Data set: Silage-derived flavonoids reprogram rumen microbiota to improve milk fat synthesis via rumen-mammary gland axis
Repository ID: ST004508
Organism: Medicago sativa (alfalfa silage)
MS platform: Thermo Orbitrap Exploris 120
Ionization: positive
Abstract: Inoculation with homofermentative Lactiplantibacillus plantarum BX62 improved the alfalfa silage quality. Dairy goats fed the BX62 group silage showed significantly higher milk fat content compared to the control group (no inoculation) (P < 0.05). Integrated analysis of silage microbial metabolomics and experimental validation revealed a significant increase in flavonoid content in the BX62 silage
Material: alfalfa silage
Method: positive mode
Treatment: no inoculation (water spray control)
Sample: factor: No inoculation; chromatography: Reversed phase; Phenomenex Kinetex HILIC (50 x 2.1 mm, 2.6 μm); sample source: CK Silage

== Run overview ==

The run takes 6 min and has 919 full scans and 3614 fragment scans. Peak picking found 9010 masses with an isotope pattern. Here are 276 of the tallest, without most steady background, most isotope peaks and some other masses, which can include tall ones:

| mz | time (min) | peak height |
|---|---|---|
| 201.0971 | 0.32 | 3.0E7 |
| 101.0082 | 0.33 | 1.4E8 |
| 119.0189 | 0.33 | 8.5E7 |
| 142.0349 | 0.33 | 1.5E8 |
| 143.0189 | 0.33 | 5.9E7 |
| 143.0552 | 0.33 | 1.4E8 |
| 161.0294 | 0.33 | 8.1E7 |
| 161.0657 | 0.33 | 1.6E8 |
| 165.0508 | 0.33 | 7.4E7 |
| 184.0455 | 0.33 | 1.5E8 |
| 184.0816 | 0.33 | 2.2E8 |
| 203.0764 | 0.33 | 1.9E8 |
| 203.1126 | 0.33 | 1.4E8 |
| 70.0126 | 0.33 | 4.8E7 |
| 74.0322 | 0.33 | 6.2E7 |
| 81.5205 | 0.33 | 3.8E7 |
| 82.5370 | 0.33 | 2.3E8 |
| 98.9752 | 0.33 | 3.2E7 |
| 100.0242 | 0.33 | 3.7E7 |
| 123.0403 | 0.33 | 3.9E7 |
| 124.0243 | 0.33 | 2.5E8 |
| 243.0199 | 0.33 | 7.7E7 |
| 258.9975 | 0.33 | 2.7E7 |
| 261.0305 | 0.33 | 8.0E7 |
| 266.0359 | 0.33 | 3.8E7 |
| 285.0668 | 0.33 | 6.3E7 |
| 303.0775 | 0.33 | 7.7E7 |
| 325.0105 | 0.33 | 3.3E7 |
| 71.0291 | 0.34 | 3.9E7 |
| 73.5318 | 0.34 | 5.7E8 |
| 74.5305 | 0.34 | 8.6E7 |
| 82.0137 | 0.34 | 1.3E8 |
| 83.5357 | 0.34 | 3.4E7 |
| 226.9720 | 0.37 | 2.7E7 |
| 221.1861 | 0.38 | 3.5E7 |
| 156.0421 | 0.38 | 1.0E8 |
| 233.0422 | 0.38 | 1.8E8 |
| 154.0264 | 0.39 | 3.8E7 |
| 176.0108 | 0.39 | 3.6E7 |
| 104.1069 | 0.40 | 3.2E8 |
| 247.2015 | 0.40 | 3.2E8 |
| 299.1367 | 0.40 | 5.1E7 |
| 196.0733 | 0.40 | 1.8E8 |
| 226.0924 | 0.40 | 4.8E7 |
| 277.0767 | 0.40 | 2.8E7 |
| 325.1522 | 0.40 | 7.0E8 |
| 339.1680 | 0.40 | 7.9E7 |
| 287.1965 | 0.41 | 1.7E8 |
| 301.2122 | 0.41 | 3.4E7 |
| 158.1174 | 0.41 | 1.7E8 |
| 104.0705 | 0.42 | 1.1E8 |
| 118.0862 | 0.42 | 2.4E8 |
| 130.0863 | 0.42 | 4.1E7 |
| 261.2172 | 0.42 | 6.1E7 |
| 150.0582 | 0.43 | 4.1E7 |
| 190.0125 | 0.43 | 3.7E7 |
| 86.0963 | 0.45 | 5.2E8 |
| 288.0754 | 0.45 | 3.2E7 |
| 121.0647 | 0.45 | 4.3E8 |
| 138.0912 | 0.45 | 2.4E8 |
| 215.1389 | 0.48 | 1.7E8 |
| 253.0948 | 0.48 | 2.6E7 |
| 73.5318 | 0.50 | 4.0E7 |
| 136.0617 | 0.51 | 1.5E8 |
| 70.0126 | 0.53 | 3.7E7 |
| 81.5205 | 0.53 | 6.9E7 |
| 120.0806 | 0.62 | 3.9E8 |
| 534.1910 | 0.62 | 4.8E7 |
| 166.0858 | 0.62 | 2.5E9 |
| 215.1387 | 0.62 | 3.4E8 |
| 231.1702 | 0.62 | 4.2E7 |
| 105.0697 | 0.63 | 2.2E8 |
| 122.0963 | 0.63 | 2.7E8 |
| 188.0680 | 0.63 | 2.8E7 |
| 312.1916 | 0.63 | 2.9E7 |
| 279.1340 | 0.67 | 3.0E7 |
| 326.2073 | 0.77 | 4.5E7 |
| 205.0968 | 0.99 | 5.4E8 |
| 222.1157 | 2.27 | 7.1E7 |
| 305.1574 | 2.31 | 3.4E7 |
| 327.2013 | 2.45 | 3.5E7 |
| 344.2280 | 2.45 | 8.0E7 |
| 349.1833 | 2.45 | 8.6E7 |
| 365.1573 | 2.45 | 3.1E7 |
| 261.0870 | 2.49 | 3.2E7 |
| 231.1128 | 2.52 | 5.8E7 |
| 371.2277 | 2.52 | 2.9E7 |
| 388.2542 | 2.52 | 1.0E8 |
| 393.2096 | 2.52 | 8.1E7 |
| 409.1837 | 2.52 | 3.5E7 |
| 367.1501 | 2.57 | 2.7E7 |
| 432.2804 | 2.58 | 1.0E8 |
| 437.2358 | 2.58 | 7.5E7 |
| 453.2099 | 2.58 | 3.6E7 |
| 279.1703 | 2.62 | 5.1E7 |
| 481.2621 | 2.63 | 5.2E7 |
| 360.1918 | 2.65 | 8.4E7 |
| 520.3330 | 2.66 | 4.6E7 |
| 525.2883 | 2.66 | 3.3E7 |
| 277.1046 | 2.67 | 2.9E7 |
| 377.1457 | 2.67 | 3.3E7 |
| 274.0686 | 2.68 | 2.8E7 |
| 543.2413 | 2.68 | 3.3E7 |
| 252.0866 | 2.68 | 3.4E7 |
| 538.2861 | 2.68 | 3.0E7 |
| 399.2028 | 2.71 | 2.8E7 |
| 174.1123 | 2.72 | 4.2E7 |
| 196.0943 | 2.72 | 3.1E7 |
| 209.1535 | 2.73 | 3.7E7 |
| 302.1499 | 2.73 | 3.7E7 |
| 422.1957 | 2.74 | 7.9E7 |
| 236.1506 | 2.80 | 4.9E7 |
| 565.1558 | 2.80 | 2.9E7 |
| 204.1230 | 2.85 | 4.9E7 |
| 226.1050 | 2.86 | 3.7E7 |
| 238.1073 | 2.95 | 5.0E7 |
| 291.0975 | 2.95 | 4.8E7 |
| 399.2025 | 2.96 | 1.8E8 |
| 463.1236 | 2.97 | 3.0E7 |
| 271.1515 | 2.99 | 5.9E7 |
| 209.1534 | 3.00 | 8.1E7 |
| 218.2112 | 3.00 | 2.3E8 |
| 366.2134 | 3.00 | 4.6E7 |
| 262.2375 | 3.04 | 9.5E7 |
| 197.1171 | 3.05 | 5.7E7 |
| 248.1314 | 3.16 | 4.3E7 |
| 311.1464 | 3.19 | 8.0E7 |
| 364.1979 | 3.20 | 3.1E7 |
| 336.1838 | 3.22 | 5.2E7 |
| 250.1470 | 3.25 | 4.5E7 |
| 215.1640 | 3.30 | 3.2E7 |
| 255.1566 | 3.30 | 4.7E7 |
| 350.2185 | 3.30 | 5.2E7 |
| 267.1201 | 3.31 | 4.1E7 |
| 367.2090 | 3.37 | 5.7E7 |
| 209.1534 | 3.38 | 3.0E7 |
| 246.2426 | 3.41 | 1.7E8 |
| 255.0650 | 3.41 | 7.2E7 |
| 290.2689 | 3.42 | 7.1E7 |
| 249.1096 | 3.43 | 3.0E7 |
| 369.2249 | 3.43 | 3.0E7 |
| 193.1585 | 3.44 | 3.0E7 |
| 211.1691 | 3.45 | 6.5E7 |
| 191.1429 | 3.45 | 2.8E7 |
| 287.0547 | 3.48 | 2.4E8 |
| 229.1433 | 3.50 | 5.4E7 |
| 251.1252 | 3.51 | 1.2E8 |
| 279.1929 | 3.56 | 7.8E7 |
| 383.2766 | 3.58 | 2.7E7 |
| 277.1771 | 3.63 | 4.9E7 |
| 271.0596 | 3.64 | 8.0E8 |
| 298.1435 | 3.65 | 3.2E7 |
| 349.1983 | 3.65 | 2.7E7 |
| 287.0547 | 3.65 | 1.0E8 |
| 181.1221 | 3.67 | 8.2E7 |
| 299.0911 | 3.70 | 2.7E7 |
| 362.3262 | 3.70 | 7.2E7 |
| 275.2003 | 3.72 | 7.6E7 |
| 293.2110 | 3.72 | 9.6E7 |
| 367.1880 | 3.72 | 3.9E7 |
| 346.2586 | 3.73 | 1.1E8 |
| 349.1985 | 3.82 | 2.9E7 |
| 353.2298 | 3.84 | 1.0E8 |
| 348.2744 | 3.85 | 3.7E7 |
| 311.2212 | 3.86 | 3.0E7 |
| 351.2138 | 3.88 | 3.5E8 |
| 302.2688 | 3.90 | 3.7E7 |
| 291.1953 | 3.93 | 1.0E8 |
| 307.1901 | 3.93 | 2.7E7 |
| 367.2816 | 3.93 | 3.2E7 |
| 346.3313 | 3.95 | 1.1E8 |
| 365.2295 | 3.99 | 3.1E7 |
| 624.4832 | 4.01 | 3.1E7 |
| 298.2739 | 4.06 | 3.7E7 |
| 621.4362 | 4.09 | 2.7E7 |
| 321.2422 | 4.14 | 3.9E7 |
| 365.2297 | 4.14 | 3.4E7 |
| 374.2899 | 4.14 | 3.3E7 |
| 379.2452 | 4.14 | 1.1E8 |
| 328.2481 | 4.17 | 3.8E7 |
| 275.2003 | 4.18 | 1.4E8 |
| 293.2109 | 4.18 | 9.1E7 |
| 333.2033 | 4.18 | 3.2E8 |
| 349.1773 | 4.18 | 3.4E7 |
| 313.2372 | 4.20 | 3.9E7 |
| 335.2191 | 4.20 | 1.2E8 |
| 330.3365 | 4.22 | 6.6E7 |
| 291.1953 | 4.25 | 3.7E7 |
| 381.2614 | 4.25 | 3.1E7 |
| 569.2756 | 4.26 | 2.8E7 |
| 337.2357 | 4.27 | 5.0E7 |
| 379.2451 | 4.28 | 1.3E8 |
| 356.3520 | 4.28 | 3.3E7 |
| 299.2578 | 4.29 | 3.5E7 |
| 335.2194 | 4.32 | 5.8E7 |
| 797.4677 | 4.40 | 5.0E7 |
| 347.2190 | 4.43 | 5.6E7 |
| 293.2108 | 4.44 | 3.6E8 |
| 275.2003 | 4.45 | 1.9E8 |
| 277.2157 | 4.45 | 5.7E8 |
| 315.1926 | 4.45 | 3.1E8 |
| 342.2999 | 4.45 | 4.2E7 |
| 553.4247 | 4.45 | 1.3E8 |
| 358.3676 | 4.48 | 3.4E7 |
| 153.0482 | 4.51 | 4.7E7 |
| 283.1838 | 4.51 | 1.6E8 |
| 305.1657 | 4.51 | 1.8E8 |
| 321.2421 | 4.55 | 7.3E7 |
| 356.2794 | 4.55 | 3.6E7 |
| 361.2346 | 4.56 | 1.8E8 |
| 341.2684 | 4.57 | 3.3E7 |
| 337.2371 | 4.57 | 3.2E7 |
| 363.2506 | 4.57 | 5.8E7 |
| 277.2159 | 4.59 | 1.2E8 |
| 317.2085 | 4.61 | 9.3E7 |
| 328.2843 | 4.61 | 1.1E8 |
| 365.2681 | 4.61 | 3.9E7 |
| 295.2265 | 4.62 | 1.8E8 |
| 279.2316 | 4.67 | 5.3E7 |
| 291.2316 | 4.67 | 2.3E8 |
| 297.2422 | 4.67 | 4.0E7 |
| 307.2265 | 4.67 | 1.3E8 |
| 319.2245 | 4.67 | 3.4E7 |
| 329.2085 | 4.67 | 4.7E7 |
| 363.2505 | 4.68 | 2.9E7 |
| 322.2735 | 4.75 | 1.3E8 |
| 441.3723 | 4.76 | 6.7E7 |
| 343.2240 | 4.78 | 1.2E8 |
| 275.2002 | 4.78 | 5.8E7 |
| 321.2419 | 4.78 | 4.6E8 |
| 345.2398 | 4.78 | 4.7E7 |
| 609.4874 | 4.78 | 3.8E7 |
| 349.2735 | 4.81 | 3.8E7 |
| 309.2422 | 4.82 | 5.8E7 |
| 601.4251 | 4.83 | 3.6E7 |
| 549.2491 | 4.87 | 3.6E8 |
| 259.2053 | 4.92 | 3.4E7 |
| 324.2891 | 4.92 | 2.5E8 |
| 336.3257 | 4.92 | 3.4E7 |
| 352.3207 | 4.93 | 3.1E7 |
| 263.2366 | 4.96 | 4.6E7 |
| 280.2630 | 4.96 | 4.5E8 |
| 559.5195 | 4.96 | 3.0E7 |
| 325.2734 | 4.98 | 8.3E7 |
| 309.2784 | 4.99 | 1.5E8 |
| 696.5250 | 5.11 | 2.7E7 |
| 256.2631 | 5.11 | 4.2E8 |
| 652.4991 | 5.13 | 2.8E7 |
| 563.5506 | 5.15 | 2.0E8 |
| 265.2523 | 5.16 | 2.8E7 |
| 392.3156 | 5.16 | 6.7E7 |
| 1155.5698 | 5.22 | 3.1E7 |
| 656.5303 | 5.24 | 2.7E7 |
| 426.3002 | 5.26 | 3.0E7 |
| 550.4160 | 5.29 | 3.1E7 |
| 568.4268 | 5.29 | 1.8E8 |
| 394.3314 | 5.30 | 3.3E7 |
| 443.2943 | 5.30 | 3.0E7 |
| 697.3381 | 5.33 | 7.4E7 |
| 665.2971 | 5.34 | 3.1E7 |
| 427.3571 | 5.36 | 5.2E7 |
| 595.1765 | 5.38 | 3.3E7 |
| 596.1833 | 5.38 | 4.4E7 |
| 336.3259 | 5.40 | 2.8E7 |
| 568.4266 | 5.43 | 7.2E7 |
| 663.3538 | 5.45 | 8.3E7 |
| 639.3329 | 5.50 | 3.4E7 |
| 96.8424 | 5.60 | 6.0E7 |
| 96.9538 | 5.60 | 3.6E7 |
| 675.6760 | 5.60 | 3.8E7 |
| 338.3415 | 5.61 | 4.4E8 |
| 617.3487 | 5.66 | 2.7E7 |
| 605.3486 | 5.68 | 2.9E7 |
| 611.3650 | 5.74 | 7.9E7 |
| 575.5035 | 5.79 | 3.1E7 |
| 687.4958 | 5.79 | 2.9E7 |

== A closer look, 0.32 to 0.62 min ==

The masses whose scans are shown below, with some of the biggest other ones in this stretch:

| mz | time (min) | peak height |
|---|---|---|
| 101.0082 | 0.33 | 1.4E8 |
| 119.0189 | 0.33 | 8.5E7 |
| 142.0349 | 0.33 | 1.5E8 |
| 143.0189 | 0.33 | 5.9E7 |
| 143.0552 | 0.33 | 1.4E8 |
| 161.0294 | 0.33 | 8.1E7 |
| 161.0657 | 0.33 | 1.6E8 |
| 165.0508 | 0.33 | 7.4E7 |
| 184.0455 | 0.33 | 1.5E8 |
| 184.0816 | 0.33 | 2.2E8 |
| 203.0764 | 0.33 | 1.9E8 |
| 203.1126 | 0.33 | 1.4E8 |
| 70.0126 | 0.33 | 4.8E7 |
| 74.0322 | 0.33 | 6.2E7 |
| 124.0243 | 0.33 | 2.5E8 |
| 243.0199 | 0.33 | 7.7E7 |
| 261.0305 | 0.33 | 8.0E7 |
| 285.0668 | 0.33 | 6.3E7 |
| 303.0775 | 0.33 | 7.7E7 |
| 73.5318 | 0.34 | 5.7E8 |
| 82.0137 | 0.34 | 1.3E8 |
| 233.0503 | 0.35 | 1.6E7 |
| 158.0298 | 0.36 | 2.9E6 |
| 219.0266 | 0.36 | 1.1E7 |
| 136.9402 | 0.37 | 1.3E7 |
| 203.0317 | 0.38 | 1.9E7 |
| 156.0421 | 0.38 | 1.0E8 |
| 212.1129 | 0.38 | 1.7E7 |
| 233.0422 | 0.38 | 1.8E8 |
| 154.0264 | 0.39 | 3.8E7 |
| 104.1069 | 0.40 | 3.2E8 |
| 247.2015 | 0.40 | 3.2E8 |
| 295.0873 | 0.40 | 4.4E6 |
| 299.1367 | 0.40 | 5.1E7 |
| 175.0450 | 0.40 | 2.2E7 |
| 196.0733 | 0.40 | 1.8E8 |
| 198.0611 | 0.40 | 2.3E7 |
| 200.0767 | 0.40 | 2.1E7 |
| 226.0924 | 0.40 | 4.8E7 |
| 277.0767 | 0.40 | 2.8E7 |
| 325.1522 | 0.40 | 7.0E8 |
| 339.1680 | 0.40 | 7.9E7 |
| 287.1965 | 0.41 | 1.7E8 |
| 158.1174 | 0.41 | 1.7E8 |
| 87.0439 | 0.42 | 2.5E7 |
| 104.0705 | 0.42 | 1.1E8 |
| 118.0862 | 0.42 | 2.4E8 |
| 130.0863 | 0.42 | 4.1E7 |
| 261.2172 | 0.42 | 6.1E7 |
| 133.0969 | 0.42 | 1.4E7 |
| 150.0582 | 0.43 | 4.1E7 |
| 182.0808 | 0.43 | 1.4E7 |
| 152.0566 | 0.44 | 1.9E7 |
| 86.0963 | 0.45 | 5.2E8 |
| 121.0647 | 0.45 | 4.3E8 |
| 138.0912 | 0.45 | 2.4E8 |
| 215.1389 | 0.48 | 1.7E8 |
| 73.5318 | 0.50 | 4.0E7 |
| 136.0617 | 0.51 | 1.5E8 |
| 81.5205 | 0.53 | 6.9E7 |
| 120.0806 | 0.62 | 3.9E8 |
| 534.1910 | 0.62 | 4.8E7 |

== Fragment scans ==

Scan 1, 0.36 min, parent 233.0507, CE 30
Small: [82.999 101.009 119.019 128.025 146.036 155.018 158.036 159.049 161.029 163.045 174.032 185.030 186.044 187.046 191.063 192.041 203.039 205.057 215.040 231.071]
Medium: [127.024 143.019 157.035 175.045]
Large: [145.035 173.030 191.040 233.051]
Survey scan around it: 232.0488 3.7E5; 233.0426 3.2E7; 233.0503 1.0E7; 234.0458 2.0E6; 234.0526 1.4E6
Mass differences fit C2H2O to 191.040, C2H4O2 to 173.030. The spectrum may be mixed.

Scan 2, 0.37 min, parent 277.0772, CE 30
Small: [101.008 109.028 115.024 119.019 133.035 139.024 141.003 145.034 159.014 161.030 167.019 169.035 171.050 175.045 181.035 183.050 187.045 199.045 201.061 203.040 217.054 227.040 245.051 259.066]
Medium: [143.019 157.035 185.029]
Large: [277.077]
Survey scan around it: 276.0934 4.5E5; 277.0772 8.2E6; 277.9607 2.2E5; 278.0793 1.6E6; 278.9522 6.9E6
Mass differences fit H2O to 259.066, CH4O to 245.051, C5H8O4 to 145.034, C6H10O5 to 115.024.

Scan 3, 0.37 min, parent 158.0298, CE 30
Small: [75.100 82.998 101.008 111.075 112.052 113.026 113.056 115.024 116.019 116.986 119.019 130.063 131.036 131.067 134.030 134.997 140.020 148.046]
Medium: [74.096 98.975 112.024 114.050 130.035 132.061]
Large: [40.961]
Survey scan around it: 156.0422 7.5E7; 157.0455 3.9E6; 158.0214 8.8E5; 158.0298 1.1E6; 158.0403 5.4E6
Mass differences fit CO to 130.035. The spectrum may be mixed.

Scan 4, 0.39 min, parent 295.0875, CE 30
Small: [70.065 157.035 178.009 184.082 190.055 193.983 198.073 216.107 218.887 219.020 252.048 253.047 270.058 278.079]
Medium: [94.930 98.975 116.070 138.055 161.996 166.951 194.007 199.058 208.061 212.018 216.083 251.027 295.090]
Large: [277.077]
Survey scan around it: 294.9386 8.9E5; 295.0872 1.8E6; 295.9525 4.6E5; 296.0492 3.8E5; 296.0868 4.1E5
Best ion formula, uncertain: C17H12FN2O2+.

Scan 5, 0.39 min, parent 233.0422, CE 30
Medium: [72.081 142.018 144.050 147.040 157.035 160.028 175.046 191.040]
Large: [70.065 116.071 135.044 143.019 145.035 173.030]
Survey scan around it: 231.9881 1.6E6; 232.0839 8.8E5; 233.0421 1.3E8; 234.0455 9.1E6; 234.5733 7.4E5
Small ions: 116.071 C5H10NO2+, 72.081 C4H10N+, 70.065 C4H8N+.

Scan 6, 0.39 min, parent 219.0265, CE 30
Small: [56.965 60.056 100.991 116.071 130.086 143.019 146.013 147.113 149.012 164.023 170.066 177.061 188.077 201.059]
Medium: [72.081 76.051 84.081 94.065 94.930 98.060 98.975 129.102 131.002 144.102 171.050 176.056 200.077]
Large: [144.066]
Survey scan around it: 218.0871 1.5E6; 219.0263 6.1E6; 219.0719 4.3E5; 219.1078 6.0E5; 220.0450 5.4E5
Unknown.

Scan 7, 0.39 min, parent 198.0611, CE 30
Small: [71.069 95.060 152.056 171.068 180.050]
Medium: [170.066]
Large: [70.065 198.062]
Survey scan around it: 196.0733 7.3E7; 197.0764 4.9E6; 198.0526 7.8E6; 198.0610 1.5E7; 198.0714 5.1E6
Mass differences fit CO to 170.066. Ranked ion formulas (unconfirmed): C5H12NO7+ 0.89. The first would be C5H11NO7 as [M+H]+. Assuming C5H12NO7+: peaks explained: 170.066 C4H12NO6+, 152.056 C4H10NO5+.

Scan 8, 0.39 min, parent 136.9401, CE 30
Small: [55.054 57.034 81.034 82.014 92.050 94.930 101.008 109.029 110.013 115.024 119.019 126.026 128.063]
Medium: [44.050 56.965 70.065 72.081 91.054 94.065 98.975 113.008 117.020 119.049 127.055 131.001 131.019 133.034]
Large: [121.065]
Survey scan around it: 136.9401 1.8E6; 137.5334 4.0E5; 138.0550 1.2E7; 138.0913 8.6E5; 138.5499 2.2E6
No annotation.

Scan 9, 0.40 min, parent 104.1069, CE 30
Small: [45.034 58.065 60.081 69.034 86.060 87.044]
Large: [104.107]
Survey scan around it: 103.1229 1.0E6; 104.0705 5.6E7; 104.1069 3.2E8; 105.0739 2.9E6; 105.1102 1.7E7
The ion is C5H14NO+.

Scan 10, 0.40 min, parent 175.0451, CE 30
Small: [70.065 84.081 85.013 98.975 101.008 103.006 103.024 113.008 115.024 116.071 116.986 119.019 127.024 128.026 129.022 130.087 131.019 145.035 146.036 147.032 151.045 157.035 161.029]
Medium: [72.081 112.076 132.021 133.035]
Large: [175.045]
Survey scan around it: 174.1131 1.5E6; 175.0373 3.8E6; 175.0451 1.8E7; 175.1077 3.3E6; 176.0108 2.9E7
Mass differences fit H2O to 157.035, CH2O to 145.035, C2H2O to 133.035, C2H4O2 to 115.024.

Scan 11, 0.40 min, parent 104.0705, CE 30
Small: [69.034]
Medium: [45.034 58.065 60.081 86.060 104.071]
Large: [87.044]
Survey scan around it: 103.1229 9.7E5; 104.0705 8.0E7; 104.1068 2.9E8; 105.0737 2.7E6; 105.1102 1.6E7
Tentatively gamma-Aminobutyric acid, NCCCC(=O)O (C4H9NO2, [M+H]+). A better scan would help confirm this. The spectrum may be mixed.
Peaks:
- 45.034 = C2H5O+
- 58.065 = C3H8N+
- 60.081 = C3H10N+
- 69.034 = C4H5O+
- 86.060 = C4H8NO+
- 87.044 = C4H7O2+
- 104.071 = precursor
Chance of each structure for C4H9NO2 [M+H]+:
- gamma-Aminobutyric acid, NCCCC(=O)O, p=54%
- 3-Aminobutanoic acid, CC(N)CC(=O)O, p=4%
- none of these, p=42%

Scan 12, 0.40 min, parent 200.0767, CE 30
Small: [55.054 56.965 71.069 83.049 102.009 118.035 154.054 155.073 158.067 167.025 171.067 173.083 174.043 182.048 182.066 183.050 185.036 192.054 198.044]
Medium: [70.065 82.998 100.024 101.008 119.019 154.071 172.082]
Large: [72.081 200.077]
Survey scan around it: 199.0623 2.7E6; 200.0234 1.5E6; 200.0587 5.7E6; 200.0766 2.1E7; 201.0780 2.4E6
Mass differences fit CO to 172.082, CH2O2 to 154.071.

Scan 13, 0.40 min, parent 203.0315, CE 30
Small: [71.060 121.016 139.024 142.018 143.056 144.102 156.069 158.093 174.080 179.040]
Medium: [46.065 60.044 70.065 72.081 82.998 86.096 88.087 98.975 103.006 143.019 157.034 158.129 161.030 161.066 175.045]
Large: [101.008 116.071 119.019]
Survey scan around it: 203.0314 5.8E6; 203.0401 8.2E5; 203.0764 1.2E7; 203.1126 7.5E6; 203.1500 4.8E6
Small ions: 71.060 C3H7N2+, 70.065 C4H8N+, 60.044 C2H6NO+, 46.065 C2H8N+. The spectrum may be mixed.

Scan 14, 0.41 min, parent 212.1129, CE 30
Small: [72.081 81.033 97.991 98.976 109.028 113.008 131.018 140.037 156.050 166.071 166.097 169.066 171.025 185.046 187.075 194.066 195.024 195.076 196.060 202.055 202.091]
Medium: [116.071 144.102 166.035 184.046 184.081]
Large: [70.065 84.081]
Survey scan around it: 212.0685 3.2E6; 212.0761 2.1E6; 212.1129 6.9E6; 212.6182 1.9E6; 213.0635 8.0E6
Best ion formula, uncertain: C7H18NO6+. The spectrum may be mixed.
Peaks:
- 109.028 = C6H5O2+
- 166.071 = C5H12NO5+
- 184.081 = C5H14NO6+

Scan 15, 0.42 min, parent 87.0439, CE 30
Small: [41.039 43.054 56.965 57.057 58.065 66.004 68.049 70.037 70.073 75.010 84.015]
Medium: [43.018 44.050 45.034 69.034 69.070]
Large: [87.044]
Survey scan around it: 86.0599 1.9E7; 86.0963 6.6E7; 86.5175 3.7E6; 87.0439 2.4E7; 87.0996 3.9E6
Appears at about the same time as scan 11, and the two masses fit one molecule, C4H9NO2, as [M+H]+ there and [M+H-NH3]+ here. So this ion is probably C4H7O2+.

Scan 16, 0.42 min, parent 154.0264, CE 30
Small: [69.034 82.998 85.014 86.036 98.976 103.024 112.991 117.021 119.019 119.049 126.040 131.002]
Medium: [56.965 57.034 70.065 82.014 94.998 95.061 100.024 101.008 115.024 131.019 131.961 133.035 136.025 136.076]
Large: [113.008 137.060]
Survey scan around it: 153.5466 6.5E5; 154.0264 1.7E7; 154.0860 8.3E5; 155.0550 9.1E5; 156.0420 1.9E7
The ion is C5H9KNO2+. This ion alone may not settle the call. Some main peaks are unassigned, so the spectrum may be mixed.

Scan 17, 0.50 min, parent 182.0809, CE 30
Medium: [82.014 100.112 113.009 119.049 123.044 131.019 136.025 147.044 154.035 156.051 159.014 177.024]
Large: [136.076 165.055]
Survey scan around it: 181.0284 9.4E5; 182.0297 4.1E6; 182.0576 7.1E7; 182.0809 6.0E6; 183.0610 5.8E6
[M+H]+ of C9H11NO3, probably Tyrosine, NC(Cc1ccc(O)cc1)C(=O)O. The spectrum may be mixed.
Peaks:
- 119.049 = C8H7O+
- 123.044 = C7H7O2+
- 136.076 = C8H10NO+ tyrosine immonium
- 147.044 = C9H7O2+
- 165.055 = C9H9O3+
Chance of each structure for C9H11NO3 [M+H]+:
- Tyrosine, NC(Cc1ccc(O)cc1)C(=O)O, p=79%
- none of these, p=21%

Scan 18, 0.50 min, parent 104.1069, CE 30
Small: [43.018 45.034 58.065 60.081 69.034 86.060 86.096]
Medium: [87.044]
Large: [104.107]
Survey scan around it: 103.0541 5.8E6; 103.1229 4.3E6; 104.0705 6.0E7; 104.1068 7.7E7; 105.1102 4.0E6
The ion is C5H14NO+.

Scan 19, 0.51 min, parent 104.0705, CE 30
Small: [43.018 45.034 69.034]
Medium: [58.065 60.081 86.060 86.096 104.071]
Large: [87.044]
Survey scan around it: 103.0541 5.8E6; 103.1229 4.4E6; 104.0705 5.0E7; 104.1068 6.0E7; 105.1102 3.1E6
[M+H]+ of C4H9NO2, probably gamma-Aminobutyric acid, NCCCC(=O)O. The spectrum may be mixed.
Peaks:
- 43.018 = C2H3O+
- 45.034 = C2H5O+
- 58.065 = C3H8N+
- 60.081 = C3H10N+
- 69.034 = C4H5O+
- 86.060 = C4H8NO+
- 87.044 = C4H7O2+
- 104.071 = precursor
Chance of each structure for C4H9NO2 [M+H]+:
- gamma-Aminobutyric acid, NCCCC(=O)O, p=73%
- none of these, p=27%

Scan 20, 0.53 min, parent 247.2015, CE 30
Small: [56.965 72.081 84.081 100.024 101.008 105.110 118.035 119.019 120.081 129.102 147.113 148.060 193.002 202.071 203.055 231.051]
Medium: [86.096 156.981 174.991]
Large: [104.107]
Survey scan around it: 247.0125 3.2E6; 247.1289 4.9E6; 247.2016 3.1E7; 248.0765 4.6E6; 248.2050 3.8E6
Ranked ion formulas (unconfirmed): C12H27N2O3+ 0.54. The first would be C12H26N2O3 as [M+H]+. Assuming C12H27N2O3+: assigned product ions: 104.107 C5H14NO+, 86.096 C5H12N+, 72.081 C4H10N+.

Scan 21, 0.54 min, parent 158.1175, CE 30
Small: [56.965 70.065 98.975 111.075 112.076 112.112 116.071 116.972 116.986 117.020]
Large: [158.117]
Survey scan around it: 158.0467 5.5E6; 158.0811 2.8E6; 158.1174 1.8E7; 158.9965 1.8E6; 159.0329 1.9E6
Ion C8H16NO2+, likely [M+H]+ of C8H15NO2; structure open.

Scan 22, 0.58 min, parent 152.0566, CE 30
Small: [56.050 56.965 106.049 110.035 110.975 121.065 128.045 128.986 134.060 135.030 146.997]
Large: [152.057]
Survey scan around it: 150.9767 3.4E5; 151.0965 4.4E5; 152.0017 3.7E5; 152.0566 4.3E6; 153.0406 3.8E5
The ion is C5H6N5O+.

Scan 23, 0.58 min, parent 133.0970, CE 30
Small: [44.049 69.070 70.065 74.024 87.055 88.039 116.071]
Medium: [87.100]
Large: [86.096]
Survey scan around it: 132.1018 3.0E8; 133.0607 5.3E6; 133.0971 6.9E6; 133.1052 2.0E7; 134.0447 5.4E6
The ion is C5H13N2O2+. The spectrum may be mixed.

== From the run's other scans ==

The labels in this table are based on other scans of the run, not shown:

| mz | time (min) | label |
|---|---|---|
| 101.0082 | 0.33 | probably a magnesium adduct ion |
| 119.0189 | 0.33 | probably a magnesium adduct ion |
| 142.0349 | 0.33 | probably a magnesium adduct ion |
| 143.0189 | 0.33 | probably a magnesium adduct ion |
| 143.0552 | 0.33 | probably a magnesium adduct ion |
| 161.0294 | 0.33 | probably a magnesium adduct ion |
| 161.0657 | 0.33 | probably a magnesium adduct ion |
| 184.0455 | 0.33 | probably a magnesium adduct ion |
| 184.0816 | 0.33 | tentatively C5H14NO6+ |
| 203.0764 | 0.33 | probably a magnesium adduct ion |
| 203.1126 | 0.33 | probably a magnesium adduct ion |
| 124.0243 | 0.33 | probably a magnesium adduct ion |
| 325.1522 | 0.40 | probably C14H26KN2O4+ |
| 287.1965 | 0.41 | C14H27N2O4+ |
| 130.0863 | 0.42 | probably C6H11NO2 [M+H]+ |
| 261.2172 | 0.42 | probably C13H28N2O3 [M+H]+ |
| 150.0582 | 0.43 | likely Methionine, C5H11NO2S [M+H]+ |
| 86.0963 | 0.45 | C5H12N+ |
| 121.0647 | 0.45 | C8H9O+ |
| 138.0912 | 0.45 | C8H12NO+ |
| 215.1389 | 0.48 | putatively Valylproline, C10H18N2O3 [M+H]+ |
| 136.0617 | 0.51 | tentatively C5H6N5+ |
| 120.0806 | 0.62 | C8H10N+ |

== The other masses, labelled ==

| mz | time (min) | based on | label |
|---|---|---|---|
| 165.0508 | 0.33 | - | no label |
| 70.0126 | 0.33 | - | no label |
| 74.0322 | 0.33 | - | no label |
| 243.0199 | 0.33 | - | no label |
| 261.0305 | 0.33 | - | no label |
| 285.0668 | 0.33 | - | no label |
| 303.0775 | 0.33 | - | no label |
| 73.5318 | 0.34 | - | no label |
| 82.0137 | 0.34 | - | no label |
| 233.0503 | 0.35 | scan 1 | no label |
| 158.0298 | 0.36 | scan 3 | no label |
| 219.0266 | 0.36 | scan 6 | no label |
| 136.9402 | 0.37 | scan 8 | no label |
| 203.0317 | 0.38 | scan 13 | no label |
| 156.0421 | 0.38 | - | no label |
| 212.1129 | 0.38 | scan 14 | tentatively C7H18NO6+ (the spectrum may be mixed) |
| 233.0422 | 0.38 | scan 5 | no label |
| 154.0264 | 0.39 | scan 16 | probably C5H9KNO2+ (the spectrum may be mixed) |
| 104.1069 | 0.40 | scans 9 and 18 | probably C5H14NO+ |
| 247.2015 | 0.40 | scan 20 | no label |
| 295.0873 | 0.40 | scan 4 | tentatively C17H12FN2O2+ |
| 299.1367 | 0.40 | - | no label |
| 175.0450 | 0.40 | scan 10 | no label |
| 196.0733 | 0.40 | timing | probably [M+K]+ of the molecule that gives 158.1174 (C8H15NO2) |
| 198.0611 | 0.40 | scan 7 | no label |
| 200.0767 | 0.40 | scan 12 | no label |
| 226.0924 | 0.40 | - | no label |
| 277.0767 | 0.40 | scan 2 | no label |
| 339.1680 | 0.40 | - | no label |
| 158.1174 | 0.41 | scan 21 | probably C8H15NO2 [M+H]+ |
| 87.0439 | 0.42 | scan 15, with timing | probably [M+H-NH3]+ of the molecule that gives 104.0705 (likely gamma-Aminobutyric acid) |
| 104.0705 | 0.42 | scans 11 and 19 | likely gamma-Aminobutyric acid, C4H9NO2 [M+H]+ (the spectrum may be mixed) |
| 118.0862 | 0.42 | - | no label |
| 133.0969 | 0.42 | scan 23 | probably C5H13N2O2+ (the spectrum may be mixed) |
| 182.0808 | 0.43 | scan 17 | likely Tyrosine, C9H11NO3 [M+H]+ (the spectrum may be mixed) |
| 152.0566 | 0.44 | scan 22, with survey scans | probably an isotope peak of 150.0582, and not the ion that its scan alone suggests |
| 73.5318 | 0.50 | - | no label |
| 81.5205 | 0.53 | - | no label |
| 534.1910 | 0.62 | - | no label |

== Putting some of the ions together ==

- At 0.41 min, 2 masses probably come from one molecule, C8H15NO2: 158.1174 [M+H]+ and 196.0733 [M+K]+.
- At 0.42 min, 2 masses probably come from one molecule, likely gamma-Aminobutyric acid (C4H9NO2): 104.0705 [M+H]+ and 87.0439 [M+H-NH3]+.